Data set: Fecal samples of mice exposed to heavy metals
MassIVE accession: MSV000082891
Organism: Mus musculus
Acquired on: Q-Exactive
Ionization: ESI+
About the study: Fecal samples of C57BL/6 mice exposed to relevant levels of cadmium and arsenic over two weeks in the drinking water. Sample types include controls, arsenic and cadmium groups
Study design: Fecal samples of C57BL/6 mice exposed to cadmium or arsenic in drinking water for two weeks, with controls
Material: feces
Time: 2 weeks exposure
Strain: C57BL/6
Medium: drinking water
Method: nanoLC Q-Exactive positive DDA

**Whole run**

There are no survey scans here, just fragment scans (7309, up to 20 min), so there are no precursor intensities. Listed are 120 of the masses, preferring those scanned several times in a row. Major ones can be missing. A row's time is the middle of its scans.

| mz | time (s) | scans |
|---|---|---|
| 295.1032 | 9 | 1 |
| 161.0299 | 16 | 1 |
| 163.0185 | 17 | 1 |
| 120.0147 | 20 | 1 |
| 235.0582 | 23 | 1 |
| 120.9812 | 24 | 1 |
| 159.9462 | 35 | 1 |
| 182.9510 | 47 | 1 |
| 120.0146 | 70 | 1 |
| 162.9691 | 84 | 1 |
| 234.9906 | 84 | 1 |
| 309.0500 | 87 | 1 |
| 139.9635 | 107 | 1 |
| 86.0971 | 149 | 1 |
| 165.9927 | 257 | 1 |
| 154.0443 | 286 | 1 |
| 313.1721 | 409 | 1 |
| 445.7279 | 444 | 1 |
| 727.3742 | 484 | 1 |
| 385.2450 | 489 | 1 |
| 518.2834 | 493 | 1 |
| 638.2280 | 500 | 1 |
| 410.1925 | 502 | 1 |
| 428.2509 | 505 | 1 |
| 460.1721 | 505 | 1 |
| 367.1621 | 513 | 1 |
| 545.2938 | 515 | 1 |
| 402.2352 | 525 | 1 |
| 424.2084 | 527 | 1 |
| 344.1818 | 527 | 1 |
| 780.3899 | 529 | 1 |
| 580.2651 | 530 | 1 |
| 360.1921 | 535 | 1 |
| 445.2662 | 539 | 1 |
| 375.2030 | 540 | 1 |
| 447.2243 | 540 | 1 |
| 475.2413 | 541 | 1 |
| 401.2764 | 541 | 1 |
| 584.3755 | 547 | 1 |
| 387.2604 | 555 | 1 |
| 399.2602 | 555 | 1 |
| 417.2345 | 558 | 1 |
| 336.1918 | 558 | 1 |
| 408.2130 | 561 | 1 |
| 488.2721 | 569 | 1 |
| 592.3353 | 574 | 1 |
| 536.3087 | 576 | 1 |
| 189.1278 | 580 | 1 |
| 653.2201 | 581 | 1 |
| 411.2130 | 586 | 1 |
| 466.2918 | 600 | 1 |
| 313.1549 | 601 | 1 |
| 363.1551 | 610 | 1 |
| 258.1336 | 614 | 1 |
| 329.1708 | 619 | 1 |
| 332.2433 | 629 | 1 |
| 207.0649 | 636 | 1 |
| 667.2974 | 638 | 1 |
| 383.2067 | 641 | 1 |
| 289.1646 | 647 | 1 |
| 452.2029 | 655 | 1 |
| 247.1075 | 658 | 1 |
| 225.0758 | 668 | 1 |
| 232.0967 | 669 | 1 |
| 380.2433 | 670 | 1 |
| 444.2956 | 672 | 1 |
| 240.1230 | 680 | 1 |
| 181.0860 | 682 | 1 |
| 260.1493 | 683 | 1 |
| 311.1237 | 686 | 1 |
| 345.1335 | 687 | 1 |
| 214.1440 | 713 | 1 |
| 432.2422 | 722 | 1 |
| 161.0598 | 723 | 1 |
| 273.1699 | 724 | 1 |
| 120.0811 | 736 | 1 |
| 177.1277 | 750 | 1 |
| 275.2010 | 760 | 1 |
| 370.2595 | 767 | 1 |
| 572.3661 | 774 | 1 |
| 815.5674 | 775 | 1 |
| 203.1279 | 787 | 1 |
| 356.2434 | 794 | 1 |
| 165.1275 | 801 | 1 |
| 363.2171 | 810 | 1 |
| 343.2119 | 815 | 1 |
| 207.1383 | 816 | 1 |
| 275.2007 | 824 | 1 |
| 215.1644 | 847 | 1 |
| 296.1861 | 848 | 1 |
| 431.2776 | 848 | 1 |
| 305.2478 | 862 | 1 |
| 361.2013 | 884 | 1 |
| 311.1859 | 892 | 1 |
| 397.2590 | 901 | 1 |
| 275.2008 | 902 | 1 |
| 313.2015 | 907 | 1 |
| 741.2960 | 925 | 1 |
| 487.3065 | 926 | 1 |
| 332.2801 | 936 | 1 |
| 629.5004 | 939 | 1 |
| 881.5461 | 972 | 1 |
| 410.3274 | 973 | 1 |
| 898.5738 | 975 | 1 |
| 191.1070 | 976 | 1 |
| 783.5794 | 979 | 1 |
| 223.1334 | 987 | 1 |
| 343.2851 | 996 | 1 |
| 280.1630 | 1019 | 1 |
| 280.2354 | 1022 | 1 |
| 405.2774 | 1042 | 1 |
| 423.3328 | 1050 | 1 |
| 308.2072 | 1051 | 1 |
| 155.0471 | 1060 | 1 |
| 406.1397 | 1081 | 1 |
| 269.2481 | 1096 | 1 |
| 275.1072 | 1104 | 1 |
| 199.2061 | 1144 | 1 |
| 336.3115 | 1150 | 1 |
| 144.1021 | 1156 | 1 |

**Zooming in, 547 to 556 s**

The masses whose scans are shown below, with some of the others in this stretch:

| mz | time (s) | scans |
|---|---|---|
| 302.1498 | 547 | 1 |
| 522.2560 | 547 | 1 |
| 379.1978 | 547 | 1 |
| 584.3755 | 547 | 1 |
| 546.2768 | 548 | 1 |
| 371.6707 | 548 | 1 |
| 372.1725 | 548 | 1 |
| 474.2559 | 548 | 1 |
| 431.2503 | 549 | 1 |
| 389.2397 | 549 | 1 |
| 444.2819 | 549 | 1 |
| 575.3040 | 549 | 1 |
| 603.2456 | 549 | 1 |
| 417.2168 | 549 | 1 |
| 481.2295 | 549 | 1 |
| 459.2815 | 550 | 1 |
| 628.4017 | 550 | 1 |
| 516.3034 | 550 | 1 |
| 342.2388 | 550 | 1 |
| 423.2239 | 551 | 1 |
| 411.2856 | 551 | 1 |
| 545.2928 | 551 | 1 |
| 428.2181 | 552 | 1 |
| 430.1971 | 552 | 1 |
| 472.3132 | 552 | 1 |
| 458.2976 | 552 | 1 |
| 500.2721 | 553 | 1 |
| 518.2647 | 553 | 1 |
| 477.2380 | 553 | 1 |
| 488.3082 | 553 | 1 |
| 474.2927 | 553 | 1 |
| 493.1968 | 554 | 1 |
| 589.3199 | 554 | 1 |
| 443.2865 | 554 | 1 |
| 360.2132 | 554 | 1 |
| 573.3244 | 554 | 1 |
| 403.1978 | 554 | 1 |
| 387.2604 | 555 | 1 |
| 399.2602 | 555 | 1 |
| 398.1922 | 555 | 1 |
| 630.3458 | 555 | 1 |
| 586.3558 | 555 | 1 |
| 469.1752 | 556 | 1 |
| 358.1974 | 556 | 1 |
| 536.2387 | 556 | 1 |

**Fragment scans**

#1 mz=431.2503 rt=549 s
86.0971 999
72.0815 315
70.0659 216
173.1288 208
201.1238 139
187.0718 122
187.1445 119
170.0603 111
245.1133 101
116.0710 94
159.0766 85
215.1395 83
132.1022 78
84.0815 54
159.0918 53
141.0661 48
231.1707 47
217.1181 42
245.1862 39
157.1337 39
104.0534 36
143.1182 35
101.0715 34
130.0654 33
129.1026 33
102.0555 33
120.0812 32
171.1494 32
C19H35N4O7+; most likely C19H34N4O7 as [M+H]+. No structure assigned. Estimated probability 0.92.

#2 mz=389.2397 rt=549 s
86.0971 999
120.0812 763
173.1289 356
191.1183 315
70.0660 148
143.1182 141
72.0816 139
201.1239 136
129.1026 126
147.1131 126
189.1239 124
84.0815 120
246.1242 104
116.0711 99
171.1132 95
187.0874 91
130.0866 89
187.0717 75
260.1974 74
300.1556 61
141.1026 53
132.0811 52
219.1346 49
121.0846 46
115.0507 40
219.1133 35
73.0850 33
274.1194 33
C17H33N4O6+; most likely C17H32N4O6 as [M+H]+. No structure assigned. Estimated probability 0.88. Likely class: Polypeptides.

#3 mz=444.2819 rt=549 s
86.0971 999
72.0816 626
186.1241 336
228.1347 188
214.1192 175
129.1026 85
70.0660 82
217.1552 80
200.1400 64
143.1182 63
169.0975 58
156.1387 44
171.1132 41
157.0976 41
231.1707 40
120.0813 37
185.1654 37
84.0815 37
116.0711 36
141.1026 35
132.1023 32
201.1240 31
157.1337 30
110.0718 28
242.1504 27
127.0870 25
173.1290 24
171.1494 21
C20H38N5O6+; most likely C20H37N5O6 as [M+H]+. No structure assigned. Estimated probability 0.94.

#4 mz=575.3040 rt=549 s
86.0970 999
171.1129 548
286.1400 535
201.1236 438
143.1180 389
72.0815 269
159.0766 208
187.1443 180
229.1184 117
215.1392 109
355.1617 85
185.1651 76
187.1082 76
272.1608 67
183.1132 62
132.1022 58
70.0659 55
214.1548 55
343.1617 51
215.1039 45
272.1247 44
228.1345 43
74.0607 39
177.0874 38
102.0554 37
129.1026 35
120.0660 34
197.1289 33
C24H43N6O10+; most likely C24H42N6O10 as [M+H]+. No structure assigned. Estimated probability 0.76.

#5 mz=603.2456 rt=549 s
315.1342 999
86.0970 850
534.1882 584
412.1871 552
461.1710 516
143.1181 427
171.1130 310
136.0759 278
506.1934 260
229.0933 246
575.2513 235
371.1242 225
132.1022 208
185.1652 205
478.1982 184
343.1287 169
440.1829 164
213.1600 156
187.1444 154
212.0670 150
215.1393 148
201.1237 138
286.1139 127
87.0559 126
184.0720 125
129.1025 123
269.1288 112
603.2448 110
C32H35N4O8+; most likely C32H34N4O8 as [M+H]+. No structure assigned. Estimated probability 0.91. Likely class: Carboxylic acids and derivatives. This scan alone may not settle the call.

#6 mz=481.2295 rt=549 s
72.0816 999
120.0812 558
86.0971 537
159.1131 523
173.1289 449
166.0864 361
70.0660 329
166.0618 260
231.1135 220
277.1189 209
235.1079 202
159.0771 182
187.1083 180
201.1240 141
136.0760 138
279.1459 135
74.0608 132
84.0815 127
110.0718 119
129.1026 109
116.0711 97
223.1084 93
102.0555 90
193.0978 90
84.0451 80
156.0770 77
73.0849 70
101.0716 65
C22H33N4O8+; most likely C22H32N4O8 as [M+H]+. No structure assigned. Estimated probability 0.82. Likely class: Polypeptides.

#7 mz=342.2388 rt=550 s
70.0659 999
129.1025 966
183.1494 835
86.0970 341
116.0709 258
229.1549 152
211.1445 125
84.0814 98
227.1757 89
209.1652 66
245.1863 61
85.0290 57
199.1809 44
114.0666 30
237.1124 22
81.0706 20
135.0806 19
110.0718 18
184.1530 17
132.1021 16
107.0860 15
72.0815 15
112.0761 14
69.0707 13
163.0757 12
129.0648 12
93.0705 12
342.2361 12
C17H32N3O4+; most likely C17H31N3O4 as [M+H]+. No structure assigned. Estimated probability 0.97.
Chance of each structure for C17H31N3O4 [M+H]+: Ile-Ile-Pro, CCC(C)C(N)C(=O)NC(C(=O)N1CCCC1C(=O)O)C(C)CC (0.09); Ile-Leu-Pro, CCC(C)C(N)C(=O)NC(CC(C)C)C(=O)N1CCCC1C(=O)O (0.05); Leu-Ile-Pro, CCC(C)C(NC(=O)C(N)CC(C)C)C(=O)N1CCCC1C(=O)O (0.05); Leu-Leu-Pro, CC(C)CC(N)C(=O)NC(CC(C)C)C(=O)N1CCCC1C(=O)O (0.04); other (0.77)

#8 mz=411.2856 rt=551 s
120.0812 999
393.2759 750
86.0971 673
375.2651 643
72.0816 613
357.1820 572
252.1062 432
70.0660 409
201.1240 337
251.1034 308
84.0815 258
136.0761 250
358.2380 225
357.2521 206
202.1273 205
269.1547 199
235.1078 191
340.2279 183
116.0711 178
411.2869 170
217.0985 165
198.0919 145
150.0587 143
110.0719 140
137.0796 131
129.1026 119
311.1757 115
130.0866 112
Ion formula C22H39N2O5+; adduct and structure open. Estimated probability 0.96.

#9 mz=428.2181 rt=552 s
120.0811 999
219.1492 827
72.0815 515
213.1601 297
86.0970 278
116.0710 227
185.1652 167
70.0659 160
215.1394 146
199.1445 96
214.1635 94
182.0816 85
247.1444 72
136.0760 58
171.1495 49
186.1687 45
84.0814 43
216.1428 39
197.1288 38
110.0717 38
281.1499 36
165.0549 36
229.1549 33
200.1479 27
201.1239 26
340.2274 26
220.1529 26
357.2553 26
[M+H]+ of C23H29N3O5; a weak lead is Val-Phe-Tyr, CC(C)C(N)C(=O)NC(Cc1ccccc1)C(=O)NC(Cc1ccc(O)cc1)C(=O)O or something close to it. Estimated probability 0.61.

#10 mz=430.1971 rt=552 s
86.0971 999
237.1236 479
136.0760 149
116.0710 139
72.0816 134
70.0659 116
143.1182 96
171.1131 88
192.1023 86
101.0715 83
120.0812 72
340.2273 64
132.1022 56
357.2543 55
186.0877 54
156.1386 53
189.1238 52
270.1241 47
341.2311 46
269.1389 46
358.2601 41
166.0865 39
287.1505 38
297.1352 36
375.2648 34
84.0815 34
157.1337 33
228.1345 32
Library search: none. Tentative formulas, best first: C22H28N3O6+, score 0.33. By mass alone: 116.0710 C5H10NO2+, 101.0715 C4H9N2O+, 86.0971 C5H12N+, 72.0816 C4H10N+, 70.0659 C4H8N+. Commonly read as 86.0971 (leucine or isoleucine immonium), though other structures fit.

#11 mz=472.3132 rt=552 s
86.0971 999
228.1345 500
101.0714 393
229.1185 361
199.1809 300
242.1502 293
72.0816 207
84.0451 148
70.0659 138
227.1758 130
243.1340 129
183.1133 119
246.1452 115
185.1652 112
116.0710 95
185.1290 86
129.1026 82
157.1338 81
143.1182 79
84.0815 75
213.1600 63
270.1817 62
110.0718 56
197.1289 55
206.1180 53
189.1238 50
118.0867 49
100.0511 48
C22H42N5O6+; most likely C22H41N5O6 as [M+H]+. No structure assigned. Estimated probability 0.88.

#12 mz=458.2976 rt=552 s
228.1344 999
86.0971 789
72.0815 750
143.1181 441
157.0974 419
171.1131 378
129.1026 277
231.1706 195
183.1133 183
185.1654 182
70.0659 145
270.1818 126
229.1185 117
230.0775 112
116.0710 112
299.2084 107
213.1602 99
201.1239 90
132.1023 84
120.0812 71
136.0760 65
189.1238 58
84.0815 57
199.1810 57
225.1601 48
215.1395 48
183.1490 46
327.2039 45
C21H40N5O6+; most likely C21H39N5O6 as [M+H]+. No structure assigned. Estimated probability 0.86.

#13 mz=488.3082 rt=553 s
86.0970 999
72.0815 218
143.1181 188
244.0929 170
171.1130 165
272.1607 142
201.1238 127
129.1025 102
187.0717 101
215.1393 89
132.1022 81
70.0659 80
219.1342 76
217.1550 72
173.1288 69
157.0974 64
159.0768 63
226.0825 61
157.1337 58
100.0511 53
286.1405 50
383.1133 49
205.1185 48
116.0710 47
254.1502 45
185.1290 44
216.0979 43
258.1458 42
C22H42N5O7+; most likely C22H41N5O7 as [M+H]+. No structure assigned. This scan alone may not settle the call. Estimated probability 0.85.

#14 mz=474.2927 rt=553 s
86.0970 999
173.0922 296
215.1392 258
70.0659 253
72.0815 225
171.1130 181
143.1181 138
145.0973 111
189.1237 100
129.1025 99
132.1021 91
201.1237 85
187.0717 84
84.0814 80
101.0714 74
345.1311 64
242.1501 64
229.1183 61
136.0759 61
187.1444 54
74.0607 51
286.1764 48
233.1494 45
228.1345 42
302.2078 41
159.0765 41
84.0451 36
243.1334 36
Best ion formula, uncertain: C21H40N5O7+. Estimated probability 0.74.

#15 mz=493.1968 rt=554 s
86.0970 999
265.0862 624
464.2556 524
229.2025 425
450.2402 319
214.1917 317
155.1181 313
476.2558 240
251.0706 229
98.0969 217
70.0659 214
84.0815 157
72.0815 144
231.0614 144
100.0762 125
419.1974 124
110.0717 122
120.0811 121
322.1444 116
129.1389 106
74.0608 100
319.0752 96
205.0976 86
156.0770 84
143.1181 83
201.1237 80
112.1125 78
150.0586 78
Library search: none. Formula: undetermined. Precursor loses C2H2O3 to 419.1974. By mass alone: 98.0969 C6H12N+, 86.0970 C5H12N+, 84.0815 C5H10N+, 72.0815 C4H10N+, 70.0659 C4H8N+. Commonly read as 86.0970 (leucine or isoleucine immonium), 84.0815 (lysine or pipecolate immonium), 70.0659 (proline immonium), though other structures fit.

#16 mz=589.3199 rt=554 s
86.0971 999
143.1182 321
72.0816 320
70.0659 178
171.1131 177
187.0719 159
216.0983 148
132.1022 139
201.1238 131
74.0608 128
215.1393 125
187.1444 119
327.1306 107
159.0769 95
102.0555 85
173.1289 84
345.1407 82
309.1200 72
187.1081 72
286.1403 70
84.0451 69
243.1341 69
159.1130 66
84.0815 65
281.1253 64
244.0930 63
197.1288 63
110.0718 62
Best ion formula, uncertain: C25H45N6O10+. Another ion of the same compound would help confirm this. Estimated probability 0.85.

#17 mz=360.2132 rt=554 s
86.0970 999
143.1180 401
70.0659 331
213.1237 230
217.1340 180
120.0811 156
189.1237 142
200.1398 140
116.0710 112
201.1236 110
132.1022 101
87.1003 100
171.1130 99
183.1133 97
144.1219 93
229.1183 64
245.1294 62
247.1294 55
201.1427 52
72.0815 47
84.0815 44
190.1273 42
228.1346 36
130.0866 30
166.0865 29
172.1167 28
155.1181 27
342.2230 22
C16H30N3O6+; most likely C16H29N3O6 as [M+H]+. No structure assigned. This scan alone may not settle the call. Estimated probability 0.92.

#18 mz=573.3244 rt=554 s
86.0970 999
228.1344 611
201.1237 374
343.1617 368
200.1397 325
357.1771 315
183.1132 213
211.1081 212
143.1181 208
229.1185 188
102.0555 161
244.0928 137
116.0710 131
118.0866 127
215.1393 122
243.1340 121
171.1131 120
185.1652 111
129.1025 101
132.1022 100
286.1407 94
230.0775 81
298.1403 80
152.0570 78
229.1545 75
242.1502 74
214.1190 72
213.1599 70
C25H45N6O9+; most likely C25H44N6O9 as [M+H]+. No structure assigned. This scan alone may not settle the call. Estimated probability 0.75.

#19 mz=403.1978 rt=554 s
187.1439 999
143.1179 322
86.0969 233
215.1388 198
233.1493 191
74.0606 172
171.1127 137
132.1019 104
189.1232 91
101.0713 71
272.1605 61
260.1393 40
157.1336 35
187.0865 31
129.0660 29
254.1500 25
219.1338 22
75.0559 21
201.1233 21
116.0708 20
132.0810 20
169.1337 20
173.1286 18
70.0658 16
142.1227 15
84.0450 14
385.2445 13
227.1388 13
Ion formula C20H27N4O5+; adduct and structure open.

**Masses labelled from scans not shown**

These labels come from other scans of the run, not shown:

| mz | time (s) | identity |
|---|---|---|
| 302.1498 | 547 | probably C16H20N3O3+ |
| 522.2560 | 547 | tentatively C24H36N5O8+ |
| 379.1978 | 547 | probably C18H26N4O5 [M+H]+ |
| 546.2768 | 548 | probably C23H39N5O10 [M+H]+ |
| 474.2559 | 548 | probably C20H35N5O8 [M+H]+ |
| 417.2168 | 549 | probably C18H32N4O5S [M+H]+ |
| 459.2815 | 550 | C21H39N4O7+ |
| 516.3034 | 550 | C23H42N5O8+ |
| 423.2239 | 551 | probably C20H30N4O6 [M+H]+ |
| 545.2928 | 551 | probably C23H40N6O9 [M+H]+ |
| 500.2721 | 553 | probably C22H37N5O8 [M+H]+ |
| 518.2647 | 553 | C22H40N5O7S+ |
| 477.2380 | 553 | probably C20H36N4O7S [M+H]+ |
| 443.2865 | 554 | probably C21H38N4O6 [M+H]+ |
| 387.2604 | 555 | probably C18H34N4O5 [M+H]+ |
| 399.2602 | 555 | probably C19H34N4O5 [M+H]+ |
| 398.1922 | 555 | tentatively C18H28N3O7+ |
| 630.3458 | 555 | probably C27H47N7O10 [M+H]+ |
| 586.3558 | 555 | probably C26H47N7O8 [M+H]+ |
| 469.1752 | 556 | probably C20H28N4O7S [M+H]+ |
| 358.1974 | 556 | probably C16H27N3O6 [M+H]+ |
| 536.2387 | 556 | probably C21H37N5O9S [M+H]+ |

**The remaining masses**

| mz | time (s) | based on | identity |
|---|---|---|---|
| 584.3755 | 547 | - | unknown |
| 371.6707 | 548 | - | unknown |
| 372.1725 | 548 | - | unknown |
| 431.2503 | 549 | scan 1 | probably C19H34N4O7 [M+H]+ |
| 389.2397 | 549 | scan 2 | probably C17H32N4O6 [M+H]+ |
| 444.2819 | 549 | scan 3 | probably C20H37N5O6 [M+H]+ |
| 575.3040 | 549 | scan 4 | probably C24H42N6O10 [M+H]+ |
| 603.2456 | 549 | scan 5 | probably C32H34N4O8 [M+H]+ |
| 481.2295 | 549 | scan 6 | probably C22H32N4O8 [M+H]+ |
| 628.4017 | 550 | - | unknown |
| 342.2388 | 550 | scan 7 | probably C17H31N3O4 [M+H]+ |
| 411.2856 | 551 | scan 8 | C22H39N2O5+ |
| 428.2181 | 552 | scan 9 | tentatively Val-Phe-Tyr or an isomer, C23H29N3O5 [M+H]+ |
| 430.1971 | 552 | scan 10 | unknown |
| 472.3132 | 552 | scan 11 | probably C22H41N5O6 [M+H]+ |
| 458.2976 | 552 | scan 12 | probably C21H39N5O6 [M+H]+ |
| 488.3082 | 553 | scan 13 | probably C22H41N5O7 [M+H]+ |
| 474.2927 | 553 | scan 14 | tentatively C21H40N5O7+ |
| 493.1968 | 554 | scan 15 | unknown |
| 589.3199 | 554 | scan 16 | tentatively C25H45N6O10+ |
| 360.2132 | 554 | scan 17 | probably C16H29N3O6 [M+H]+ |
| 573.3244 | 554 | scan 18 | probably C25H44N6O9 [M+H]+ |
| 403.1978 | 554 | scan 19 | probably C20H27N4O5+ |